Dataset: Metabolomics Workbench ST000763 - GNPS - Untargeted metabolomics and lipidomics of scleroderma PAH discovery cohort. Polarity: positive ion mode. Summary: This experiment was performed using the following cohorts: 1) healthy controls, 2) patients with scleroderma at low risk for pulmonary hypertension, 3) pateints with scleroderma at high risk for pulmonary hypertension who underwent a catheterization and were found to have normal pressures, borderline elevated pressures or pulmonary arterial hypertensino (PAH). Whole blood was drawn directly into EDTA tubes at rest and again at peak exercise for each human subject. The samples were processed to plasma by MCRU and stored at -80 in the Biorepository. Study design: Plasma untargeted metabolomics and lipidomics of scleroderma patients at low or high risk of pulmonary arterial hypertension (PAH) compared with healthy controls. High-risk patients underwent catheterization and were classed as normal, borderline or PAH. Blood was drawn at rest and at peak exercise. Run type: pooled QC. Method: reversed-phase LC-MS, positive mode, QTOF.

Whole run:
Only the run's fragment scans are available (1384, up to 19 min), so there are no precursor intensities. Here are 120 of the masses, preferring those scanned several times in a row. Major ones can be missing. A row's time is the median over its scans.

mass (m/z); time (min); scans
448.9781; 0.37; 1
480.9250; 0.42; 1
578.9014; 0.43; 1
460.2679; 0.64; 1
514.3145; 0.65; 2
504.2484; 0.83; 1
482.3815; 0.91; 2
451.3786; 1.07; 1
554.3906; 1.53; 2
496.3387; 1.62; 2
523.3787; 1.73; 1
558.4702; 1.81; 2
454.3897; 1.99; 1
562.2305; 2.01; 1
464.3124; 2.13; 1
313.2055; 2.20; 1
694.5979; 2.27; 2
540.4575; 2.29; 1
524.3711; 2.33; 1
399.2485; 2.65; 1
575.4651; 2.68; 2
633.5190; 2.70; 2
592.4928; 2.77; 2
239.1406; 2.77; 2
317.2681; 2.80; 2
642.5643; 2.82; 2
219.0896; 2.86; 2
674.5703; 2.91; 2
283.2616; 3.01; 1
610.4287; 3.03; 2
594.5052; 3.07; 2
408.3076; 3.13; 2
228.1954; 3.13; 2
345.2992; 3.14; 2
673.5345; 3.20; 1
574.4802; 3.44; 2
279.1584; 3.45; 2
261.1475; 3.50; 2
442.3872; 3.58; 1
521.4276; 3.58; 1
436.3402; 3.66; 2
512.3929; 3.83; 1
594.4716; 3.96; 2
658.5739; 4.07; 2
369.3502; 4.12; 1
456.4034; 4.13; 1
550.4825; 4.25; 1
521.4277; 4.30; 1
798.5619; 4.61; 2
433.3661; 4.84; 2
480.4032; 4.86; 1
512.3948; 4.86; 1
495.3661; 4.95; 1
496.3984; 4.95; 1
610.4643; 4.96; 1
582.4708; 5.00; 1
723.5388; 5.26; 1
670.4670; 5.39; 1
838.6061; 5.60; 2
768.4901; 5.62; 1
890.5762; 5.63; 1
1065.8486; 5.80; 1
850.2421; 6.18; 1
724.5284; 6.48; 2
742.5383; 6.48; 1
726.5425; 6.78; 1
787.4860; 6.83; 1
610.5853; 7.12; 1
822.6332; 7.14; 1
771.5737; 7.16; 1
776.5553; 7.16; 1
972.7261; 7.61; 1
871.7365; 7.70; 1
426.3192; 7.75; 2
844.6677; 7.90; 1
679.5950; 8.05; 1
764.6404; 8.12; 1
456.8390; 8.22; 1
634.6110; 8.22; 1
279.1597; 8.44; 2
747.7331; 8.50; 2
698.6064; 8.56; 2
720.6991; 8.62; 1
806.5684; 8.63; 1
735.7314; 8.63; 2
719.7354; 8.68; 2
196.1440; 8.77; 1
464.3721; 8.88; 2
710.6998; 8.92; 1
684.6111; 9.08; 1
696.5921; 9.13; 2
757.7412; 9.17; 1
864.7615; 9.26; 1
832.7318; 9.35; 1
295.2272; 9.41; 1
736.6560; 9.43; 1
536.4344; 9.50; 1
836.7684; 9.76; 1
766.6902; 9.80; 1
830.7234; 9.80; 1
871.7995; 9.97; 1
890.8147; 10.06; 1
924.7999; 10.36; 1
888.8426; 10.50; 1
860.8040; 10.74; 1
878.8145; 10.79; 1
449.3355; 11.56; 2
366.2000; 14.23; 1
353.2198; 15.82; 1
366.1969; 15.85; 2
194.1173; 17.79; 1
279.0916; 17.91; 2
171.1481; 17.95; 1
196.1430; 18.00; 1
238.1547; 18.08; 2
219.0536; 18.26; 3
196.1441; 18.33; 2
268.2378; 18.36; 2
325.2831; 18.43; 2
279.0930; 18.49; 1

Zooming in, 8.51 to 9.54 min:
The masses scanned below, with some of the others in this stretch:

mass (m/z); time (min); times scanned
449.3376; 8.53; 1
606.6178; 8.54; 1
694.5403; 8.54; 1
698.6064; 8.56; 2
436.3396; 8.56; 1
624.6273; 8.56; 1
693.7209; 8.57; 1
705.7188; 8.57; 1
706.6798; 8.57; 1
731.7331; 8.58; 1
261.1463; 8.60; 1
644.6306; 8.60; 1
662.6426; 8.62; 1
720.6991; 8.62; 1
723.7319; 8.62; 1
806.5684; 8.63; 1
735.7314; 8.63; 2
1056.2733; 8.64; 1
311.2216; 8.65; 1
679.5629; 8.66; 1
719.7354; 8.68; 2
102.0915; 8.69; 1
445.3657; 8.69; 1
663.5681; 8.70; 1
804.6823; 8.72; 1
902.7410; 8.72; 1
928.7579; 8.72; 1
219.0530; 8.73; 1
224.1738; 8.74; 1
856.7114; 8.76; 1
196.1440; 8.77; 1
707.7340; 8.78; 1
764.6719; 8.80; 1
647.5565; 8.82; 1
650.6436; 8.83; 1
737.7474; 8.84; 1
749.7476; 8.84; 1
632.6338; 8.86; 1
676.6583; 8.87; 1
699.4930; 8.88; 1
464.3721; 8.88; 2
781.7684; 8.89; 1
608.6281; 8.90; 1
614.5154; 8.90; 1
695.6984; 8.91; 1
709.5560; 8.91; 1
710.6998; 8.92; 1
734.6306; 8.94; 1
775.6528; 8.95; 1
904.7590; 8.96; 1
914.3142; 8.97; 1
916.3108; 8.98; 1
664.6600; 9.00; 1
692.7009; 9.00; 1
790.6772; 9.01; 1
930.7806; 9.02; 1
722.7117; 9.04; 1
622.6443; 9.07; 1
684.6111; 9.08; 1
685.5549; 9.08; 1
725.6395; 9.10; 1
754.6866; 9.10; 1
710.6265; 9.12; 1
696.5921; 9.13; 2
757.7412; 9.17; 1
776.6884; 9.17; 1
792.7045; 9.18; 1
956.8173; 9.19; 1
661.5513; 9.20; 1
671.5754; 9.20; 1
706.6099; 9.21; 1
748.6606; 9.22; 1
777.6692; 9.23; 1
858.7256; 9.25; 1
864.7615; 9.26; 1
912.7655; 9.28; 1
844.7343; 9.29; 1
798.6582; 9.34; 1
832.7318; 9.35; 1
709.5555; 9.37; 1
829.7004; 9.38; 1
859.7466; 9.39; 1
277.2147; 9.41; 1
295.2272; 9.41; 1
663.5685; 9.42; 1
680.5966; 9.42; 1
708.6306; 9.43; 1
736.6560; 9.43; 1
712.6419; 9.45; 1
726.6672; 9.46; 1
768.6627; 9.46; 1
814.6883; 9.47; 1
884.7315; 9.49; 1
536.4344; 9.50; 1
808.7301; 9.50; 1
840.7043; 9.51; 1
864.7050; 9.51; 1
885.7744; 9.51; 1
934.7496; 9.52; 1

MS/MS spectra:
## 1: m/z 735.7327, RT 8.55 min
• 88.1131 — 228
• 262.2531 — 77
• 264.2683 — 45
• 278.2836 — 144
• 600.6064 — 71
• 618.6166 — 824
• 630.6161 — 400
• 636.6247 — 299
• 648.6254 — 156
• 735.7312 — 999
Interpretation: Ranked ion formulas (unconfirmed): C47H95N2O3+ 0.20. Fragments with one fitting formula: 88.1131 C5H14N+.

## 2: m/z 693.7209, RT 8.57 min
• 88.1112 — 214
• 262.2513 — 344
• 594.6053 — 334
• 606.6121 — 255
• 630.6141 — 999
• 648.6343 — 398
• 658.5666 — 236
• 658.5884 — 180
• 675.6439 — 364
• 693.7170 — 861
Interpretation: Reads as inorganic or metal-containing ion. A better scan would help confirm this.

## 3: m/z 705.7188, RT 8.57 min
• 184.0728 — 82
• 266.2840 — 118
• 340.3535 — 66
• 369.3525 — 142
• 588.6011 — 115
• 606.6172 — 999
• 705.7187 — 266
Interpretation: Ranked ion formulas (unconfirmed): C46H93N2O2+ 0.18.

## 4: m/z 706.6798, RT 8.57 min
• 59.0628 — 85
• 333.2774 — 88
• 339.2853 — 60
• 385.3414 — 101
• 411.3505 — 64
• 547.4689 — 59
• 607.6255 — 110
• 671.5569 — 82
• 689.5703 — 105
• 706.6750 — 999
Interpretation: Unassigned.

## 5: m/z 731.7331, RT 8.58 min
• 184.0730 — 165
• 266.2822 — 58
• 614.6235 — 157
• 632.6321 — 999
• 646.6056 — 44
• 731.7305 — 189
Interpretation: Ranked ion formulas (unconfirmed): C48H95N2O2+ 0.15.

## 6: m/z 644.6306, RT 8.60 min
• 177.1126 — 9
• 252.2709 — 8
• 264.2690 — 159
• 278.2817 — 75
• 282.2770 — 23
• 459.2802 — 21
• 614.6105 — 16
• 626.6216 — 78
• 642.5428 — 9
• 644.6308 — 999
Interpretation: Best ion formula, uncertain: C43H82NO2+. A better scan would help confirm this.
Peaks: m/z 644.6308 C43H82NO2+ (precursor); m/z 626.6216 C43H80NO+ (H2O lost); m/z 264.2690 C18H34N+

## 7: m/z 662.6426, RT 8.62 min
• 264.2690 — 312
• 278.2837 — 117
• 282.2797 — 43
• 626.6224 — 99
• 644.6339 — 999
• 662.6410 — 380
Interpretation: Fragments are those of a ceramide. Mass fits Cer 43:2;O2, C43H83NO3, as [M+H]+.
Peaks: m/z 662.6410 C43H84NO3+ (precursor); m/z 644.6339 C43H82NO2+ (H2O lost); m/z 626.6224 C43H80NO+ (2 H2O lost); m/z 282.2797 C18H36NO+; m/z 278.2837 C19H36N+; m/z 264.2690 C18H34N+

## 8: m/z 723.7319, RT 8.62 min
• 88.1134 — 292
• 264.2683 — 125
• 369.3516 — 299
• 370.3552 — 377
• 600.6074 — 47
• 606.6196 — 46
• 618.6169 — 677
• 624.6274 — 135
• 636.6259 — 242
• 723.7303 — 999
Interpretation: Ranked ion formulas (unconfirmed): C46H95N2O3+ 0.15.

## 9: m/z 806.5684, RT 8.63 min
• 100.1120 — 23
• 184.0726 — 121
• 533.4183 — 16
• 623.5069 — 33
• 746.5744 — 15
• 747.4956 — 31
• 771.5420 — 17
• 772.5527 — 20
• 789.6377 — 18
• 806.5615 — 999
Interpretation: Neutral losses: C3H9N to 747.4956. Fragments with one fitting formula: 100.1120 C6H14N+.

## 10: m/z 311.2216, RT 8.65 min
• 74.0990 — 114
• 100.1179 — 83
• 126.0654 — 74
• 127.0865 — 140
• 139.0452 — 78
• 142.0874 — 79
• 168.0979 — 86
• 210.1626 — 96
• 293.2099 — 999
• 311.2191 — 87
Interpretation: Best ion formula, uncertain: C18H31O4+.
Peaks: m/z 311.2191 C18H31O4+ (precursor); m/z 293.2099 C18H29O3+ (H2O lost)

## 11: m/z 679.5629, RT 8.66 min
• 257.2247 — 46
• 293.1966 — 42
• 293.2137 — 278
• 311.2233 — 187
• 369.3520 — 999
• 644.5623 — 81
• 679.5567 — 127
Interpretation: Best ion formula, uncertain: C45H75O4+. Class: Steroids and steroid derivatives. A better scan would help confirm this.
Peaks: m/z 369.3520 C27H45+; m/z 311.2233 C18H31O4+

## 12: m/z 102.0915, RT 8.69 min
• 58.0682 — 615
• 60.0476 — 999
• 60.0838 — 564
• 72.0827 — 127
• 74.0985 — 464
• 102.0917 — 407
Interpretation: Best ion formula, uncertain: C5H12NO+.

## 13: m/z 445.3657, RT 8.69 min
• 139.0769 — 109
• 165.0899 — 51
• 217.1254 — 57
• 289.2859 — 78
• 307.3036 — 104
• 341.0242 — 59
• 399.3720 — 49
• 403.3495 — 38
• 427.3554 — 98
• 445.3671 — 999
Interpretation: Best ion formula, uncertain: C29H49O3+. A better scan would help confirm this.

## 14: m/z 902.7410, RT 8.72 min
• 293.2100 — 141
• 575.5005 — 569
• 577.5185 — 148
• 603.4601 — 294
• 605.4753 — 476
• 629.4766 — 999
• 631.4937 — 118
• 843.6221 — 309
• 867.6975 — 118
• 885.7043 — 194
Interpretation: Best ion formula, uncertain: C55H100NO8+.
Peaks: m/z 631.4937 C39H67O6+; m/z 629.4766 C39H65O6+; m/z 605.4753 C37H65O6+; m/z 603.4601 C37H63O6+; m/z 577.5185 C37H69O4+; m/z 575.5005 C37H67O4+; m/z 293.2100 C18H29O3+

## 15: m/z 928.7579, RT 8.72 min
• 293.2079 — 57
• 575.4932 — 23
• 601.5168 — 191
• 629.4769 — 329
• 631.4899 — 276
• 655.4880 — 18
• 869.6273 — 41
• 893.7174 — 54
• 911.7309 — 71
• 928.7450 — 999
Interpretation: C57H102NO8+; most likely C57H98O8 as [M+NH4]+. No structure assigned. Class: Glycerolipids.
Peaks: m/z 911.7309 C57H99O8+ (NH3 lost); m/z 631.4899 C39H67O6+; m/z 629.4769 C39H65O6+; m/z 601.5168 C39H69O4+

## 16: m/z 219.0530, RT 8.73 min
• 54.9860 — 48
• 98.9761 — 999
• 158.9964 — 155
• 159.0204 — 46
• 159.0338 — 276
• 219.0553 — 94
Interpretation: Reads as metal adduct ion.

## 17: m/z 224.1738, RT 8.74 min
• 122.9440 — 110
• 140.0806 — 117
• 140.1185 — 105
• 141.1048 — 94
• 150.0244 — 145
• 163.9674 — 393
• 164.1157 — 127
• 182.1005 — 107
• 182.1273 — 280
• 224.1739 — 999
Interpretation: Neutral losses: C3H6 to 182.1273.

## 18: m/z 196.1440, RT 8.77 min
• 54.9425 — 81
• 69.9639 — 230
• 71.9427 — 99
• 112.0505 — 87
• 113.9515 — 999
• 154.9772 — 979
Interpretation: Best ion formula, uncertain: C10H18N3O+. Another ion of the same compound would help confirm this. Much of the strong signal is not assigned to this ion.

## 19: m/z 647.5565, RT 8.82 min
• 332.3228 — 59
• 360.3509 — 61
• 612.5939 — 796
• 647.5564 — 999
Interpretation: Best ion formula, uncertain: C39H76NaO5+.

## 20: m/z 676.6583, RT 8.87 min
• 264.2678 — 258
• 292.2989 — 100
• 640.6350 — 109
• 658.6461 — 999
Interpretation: A weak lead: Cer 44:2;O2, C44H85NO3, [M+H]+.
Peaks: m/z 658.6461 C44H84NO2+ (H2O lost); m/z 292.2989 C20H38N+; m/z 264.2678 C18H34N+

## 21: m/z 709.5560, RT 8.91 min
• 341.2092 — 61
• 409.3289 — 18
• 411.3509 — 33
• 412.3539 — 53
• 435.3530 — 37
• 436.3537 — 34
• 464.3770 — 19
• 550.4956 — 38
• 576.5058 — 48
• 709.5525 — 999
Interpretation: Best ion formula, uncertain: C47H74NaO3+. Another ion of the same compound would help confirm this.

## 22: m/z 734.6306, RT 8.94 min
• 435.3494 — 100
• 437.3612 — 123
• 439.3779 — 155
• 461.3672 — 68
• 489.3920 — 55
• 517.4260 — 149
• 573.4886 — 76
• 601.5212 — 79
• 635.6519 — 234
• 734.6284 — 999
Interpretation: Composition C45H84NO6+; not identified further. Class: Glycerolipids.
Peaks: m/z 734.6284 C45H84NO6+ (precursor); m/z 601.5212 C39H69O4+; m/z 573.4886 C37H65O4+; m/z 517.4260 C33H57O4+; m/z 489.3920 C31H53O4+; m/z 439.3779 C27H51O4+; m/z 437.3612 C27H49O4+; m/z 435.3494 C27H47O4+

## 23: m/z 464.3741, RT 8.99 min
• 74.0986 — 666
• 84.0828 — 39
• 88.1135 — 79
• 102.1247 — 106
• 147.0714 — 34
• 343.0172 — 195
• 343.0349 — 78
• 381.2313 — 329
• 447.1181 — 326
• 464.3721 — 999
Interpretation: Best ion formula, uncertain: C28H50NO4+. A better scan would help confirm this.

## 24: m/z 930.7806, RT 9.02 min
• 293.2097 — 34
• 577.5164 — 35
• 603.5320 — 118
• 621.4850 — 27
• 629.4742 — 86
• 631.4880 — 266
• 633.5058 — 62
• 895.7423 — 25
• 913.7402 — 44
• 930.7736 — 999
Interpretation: Composition C57H104NO8+; not identified further.

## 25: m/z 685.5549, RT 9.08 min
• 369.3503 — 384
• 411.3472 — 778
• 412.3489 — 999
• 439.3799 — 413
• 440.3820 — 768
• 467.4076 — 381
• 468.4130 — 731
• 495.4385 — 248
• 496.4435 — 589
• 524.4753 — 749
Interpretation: Best ion formula, uncertain: C45H74NaO3+. Another ion of the same compound would help confirm this.

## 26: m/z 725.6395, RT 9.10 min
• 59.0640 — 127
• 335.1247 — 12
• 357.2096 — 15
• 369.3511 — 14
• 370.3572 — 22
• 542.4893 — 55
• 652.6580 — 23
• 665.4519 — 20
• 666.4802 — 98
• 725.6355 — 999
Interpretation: Composition C43H85N2O6+; not identified further. Another ion of the same compound would help confirm this.

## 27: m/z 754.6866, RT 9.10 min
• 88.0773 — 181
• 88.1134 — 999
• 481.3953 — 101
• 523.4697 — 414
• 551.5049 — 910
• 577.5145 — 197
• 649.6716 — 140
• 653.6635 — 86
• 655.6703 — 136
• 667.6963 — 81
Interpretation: Composition C46H92NO6+; not identified further. A better scan would help confirm this.

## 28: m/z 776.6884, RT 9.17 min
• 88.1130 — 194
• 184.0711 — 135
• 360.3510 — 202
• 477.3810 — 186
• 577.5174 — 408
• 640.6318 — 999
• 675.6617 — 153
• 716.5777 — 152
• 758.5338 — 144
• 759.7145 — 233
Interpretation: Fragments with one fitting formula: 88.1130 C5H14N+.

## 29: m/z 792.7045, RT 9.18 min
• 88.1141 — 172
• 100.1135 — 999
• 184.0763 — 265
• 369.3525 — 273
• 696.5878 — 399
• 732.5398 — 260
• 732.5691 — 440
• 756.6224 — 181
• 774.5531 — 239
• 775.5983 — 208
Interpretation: Best ion formula, uncertain: C49H94NO6+.

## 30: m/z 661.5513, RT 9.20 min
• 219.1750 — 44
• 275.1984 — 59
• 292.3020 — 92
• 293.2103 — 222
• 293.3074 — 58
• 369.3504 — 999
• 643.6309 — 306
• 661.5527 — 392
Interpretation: Best ion formula, uncertain: C45H73O3+. A better scan would help confirm this.
Peaks: m/z 661.5527 C45H73O3+ (precursor); m/z 369.3504 C27H45+; m/z 293.2103 C18H29O3+; m/z 219.1750 C15H23O+

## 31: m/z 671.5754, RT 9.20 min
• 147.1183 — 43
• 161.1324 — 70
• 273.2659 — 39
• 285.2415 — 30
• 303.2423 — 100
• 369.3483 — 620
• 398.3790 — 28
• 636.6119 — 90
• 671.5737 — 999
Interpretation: Best ion formula, uncertain: C47H75O2+. A better scan would help confirm this.

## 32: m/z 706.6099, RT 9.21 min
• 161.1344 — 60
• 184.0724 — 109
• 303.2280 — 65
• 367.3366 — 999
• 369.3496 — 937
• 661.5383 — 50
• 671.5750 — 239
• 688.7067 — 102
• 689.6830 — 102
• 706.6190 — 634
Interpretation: Probably CE 20:4;O, C47H76O3, as [M+NH4]+. A better scan would help confirm this.
Peaks: m/z 706.6190 C47H80NO3+ (precursor); m/z 671.5750 C47H75O2+ (H2O + NH3 lost); m/z 369.3496 C27H45+; m/z 367.3366 C27H43+

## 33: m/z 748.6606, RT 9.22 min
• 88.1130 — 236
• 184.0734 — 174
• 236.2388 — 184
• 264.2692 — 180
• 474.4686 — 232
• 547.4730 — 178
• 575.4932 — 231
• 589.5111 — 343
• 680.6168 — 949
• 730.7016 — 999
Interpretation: Fragments with one fitting formula: 88.1130 C5H14N+.

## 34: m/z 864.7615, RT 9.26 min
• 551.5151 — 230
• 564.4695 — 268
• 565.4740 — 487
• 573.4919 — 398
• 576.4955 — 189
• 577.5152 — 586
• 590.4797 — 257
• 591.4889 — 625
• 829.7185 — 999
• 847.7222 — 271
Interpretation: Composition C53H102NO7+; not identified further.

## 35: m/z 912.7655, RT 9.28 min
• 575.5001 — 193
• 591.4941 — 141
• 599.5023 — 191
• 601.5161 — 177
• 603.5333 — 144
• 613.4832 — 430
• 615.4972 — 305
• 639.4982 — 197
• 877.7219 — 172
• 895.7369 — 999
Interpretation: Best ion formula, uncertain: C57H102NO7+.
Peaks: m/z 895.7369 C57H99O7+ (NH3 lost); m/z 639.4982 C41H67O5+; m/z 615.4972 C39H67O5+; m/z 613.4832 C39H65O5+; m/z 603.5333 C39H71O4+; m/z 601.5161 C39H69O4+; m/z 599.5023 C39H67O4+; m/z 575.5001 C37H67O4+

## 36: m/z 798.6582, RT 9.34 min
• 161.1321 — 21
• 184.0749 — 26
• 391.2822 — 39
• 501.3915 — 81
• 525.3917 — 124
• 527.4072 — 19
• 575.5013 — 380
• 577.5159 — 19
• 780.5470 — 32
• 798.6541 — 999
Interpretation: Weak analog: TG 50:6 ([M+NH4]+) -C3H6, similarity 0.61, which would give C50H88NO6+. Fragments with one fitting formula: 161.1321 C12H17+.

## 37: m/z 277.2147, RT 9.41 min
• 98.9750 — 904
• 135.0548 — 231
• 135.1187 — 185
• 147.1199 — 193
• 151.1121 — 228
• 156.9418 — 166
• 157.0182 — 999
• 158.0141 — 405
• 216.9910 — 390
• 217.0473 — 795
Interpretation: Unassigned.

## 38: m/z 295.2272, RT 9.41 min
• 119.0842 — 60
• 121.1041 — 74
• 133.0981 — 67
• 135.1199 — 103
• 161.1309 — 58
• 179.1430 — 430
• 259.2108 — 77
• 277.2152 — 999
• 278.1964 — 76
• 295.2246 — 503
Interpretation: Ranked ion formulas (unconfirmed): C18H31O3+ 0.94. Top candidate: [M+H]+ of C18H30O3. Assuming C18H31O3+: peaks explained: 277.2152 C18H29O2+, 179.1430 C12H19O+.

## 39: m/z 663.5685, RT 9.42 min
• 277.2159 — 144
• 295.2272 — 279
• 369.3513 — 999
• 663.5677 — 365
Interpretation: C45H75O3+; most likely C45H74O3 as [M+H]+. No structure assigned. Class: Steroids and steroid derivatives.
Structure candidates for C45H74O3 [M+H]+, most likely first: CCCCCc1oc(CCCCCCC(=O)OC2CCC3(C)C(=CCC4C3CCC3(C)C(C(C)CCCC(C)C)CCC43)C2)c(C)c1C, p=0.14; other, p=0.86
Peaks: m/z 663.5677 C45H75O3+ (precursor); m/z 369.3513 C27H45+; m/z 295.2272 C18H31O3+; m/z 277.2159 C18H29O2+

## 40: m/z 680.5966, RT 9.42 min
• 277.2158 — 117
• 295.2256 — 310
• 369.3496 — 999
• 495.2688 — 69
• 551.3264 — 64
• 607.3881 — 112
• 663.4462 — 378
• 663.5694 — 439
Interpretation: Elutes with scan 39, and the two masses fit one molecule, C45H74O3, as [M+H]+ there and [M+NH4]+ here. So this ion is probably C45H78NO3+.
Peaks: m/z 663.5694 C45H75O3+ (NH3 lost); m/z 369.3496 C27H45+; m/z 295.2256 C18H31O3+; m/z 277.2158 C18H29O2+

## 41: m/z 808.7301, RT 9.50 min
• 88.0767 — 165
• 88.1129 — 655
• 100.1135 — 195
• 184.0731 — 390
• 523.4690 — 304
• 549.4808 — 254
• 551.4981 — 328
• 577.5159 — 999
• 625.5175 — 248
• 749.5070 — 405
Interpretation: Fragments with one fitting formula: 88.1129 C5H14N+, 88.0767 C4H10NO+.

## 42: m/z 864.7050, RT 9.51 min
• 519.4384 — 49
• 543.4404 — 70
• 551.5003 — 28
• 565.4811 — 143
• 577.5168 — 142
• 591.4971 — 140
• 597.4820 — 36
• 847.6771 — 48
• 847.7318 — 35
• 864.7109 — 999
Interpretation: Best ion formula, uncertain: C55H94NO6+.
Peaks: m/z 864.7109 C55H94NO6+ (precursor); m/z 847.6771 C55H91O6+ (NH3 lost); m/z 591.4971 C37H67O5+; m/z 577.5168 C37H69O4+; m/z 565.4811 C35H65O5+; m/z 551.5003 C35H67O4+; m/z 543.4404 C35H59O4+; m/z 519.4384 C33H59O4+

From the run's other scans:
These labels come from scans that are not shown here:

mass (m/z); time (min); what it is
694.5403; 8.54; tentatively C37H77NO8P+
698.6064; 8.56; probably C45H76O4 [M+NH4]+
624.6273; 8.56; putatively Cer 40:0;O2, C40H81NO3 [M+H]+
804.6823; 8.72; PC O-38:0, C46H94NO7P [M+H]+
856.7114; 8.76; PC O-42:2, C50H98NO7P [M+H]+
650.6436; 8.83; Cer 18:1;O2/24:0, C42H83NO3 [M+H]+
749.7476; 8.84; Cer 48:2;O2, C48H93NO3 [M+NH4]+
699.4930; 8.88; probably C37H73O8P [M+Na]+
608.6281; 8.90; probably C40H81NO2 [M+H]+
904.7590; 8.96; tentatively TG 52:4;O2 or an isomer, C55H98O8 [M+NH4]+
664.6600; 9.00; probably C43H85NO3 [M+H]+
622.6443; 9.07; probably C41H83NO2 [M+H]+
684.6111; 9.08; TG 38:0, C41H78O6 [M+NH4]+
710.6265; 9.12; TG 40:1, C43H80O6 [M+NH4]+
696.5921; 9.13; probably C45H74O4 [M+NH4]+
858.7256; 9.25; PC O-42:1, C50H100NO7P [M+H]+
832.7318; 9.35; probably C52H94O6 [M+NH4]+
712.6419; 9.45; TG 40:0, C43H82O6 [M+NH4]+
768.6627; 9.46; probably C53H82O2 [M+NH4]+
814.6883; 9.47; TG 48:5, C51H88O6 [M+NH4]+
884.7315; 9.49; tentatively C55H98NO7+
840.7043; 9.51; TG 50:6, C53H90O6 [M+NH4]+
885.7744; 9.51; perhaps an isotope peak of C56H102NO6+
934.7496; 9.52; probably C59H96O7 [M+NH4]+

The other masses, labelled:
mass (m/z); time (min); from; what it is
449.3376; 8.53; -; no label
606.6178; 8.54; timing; probably [M+H-H2O]+ of the molecule that gives 624.6273 (putatively Cer 40:0;O2)
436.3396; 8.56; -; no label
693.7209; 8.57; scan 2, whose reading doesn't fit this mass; no label
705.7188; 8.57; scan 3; no label
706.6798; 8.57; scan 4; no label
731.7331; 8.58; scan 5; no label
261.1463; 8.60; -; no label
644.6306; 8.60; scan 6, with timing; probably [M+H-H2O]+ of the molecule that gives 662.6426 (Cer 43:2;O2)
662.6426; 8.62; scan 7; Cer 43:2;O2, C43H83NO3 [M+H]+
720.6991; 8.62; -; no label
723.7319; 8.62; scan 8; no label
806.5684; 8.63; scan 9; no label
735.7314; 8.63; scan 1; no label
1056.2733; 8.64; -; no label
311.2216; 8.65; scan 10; tentatively C18H31O4+
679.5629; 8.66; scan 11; tentatively C45H75O4+
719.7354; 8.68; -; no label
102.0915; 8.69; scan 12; tentatively C5H12NO+
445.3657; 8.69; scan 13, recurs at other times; tentatively C29H49O3+ (perhaps background, or a peak's tail)
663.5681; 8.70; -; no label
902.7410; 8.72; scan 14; tentatively C55H100NO8+
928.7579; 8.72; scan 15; probably C57H98O8 [M+NH4]+
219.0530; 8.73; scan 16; probably a metal adduct ion
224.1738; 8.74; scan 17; no label
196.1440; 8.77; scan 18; tentatively C10H18N3O+ (the spectrum may be mixed)
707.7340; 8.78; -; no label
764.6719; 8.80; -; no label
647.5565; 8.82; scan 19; tentatively C39H76NaO5+
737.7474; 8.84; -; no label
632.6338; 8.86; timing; probably [M+H-H2O]+ of the molecule that gives 650.6436 (Cer 18:1;O2/24:0)
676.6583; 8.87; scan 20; tentatively Cer 44:2;O2, C44H85NO3 [M+H]+
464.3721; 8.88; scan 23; tentatively C28H50NO4+
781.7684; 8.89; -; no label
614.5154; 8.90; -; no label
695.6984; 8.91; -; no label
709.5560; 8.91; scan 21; tentatively C47H74NaO3+
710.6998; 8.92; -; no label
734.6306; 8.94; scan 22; C45H84NO6+
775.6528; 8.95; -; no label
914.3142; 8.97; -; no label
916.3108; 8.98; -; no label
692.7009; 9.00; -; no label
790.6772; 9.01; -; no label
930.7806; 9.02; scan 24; probably C57H104NO8+
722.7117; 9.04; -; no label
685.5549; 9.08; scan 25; tentatively C45H74NaO3+
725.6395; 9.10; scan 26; probably C43H85N2O6+
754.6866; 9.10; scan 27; probably C46H92NO6+
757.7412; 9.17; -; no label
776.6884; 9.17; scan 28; no label
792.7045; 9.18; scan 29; tentatively C49H94NO6+
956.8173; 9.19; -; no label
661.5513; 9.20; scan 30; tentatively C45H73O3+
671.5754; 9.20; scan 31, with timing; probably [M+H-H2O]+ of the molecule that gives 706.6099 (likely CE 20:4;O)
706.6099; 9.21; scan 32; likely CE 20:4;O, C47H76O3 [M+NH4]+
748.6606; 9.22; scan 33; no label
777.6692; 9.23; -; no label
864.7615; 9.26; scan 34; probably C53H102NO7+
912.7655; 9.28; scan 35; tentatively C57H102NO7+
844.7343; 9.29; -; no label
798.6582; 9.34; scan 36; no label
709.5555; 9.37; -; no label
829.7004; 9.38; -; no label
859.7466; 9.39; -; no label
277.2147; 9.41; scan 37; no label
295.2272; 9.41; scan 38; no label
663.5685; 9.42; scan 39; probably C45H74O3 [M+H]+
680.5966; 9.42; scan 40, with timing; probably [M+NH4]+ of the molecule that gives 663.5685 (C45H74O3)
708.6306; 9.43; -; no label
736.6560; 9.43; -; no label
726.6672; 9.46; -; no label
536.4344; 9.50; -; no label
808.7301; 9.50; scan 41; no label
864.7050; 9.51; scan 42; tentatively C55H94NO6+

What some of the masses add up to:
- At 8.56 min, 2 masses probably come from one molecule, putatively Cer 40:0;O2 (C40H81NO3): 624.6273 [M+H]+ and 606.6178 [M+H-H2O]+.
- At 8.62 min, 2 masses probably come from one molecule, Cer 43:2;O2 (C43H83NO3): 662.6426 [M+H]+ and 644.6306 [M+H-H2O]+.
- At 8.83 min, 2 masses probably come from one molecule, Cer 18:1;O2/24:0 (C42H83NO3): 650.6436 [M+H]+ and 632.6338 [M+H-H2O]+.
- At 9.21 min, 2 masses probably come from one molecule, likely CE 20:4;O (C47H76O3): 706.6099 [M+NH4]+ and 671.5754 [M+H-H2O]+.
- At 9.42 min, 2 masses probably come from one molecule, C45H74O3: 663.5685 [M+H]+ and 680.5966 [M+NH4]+.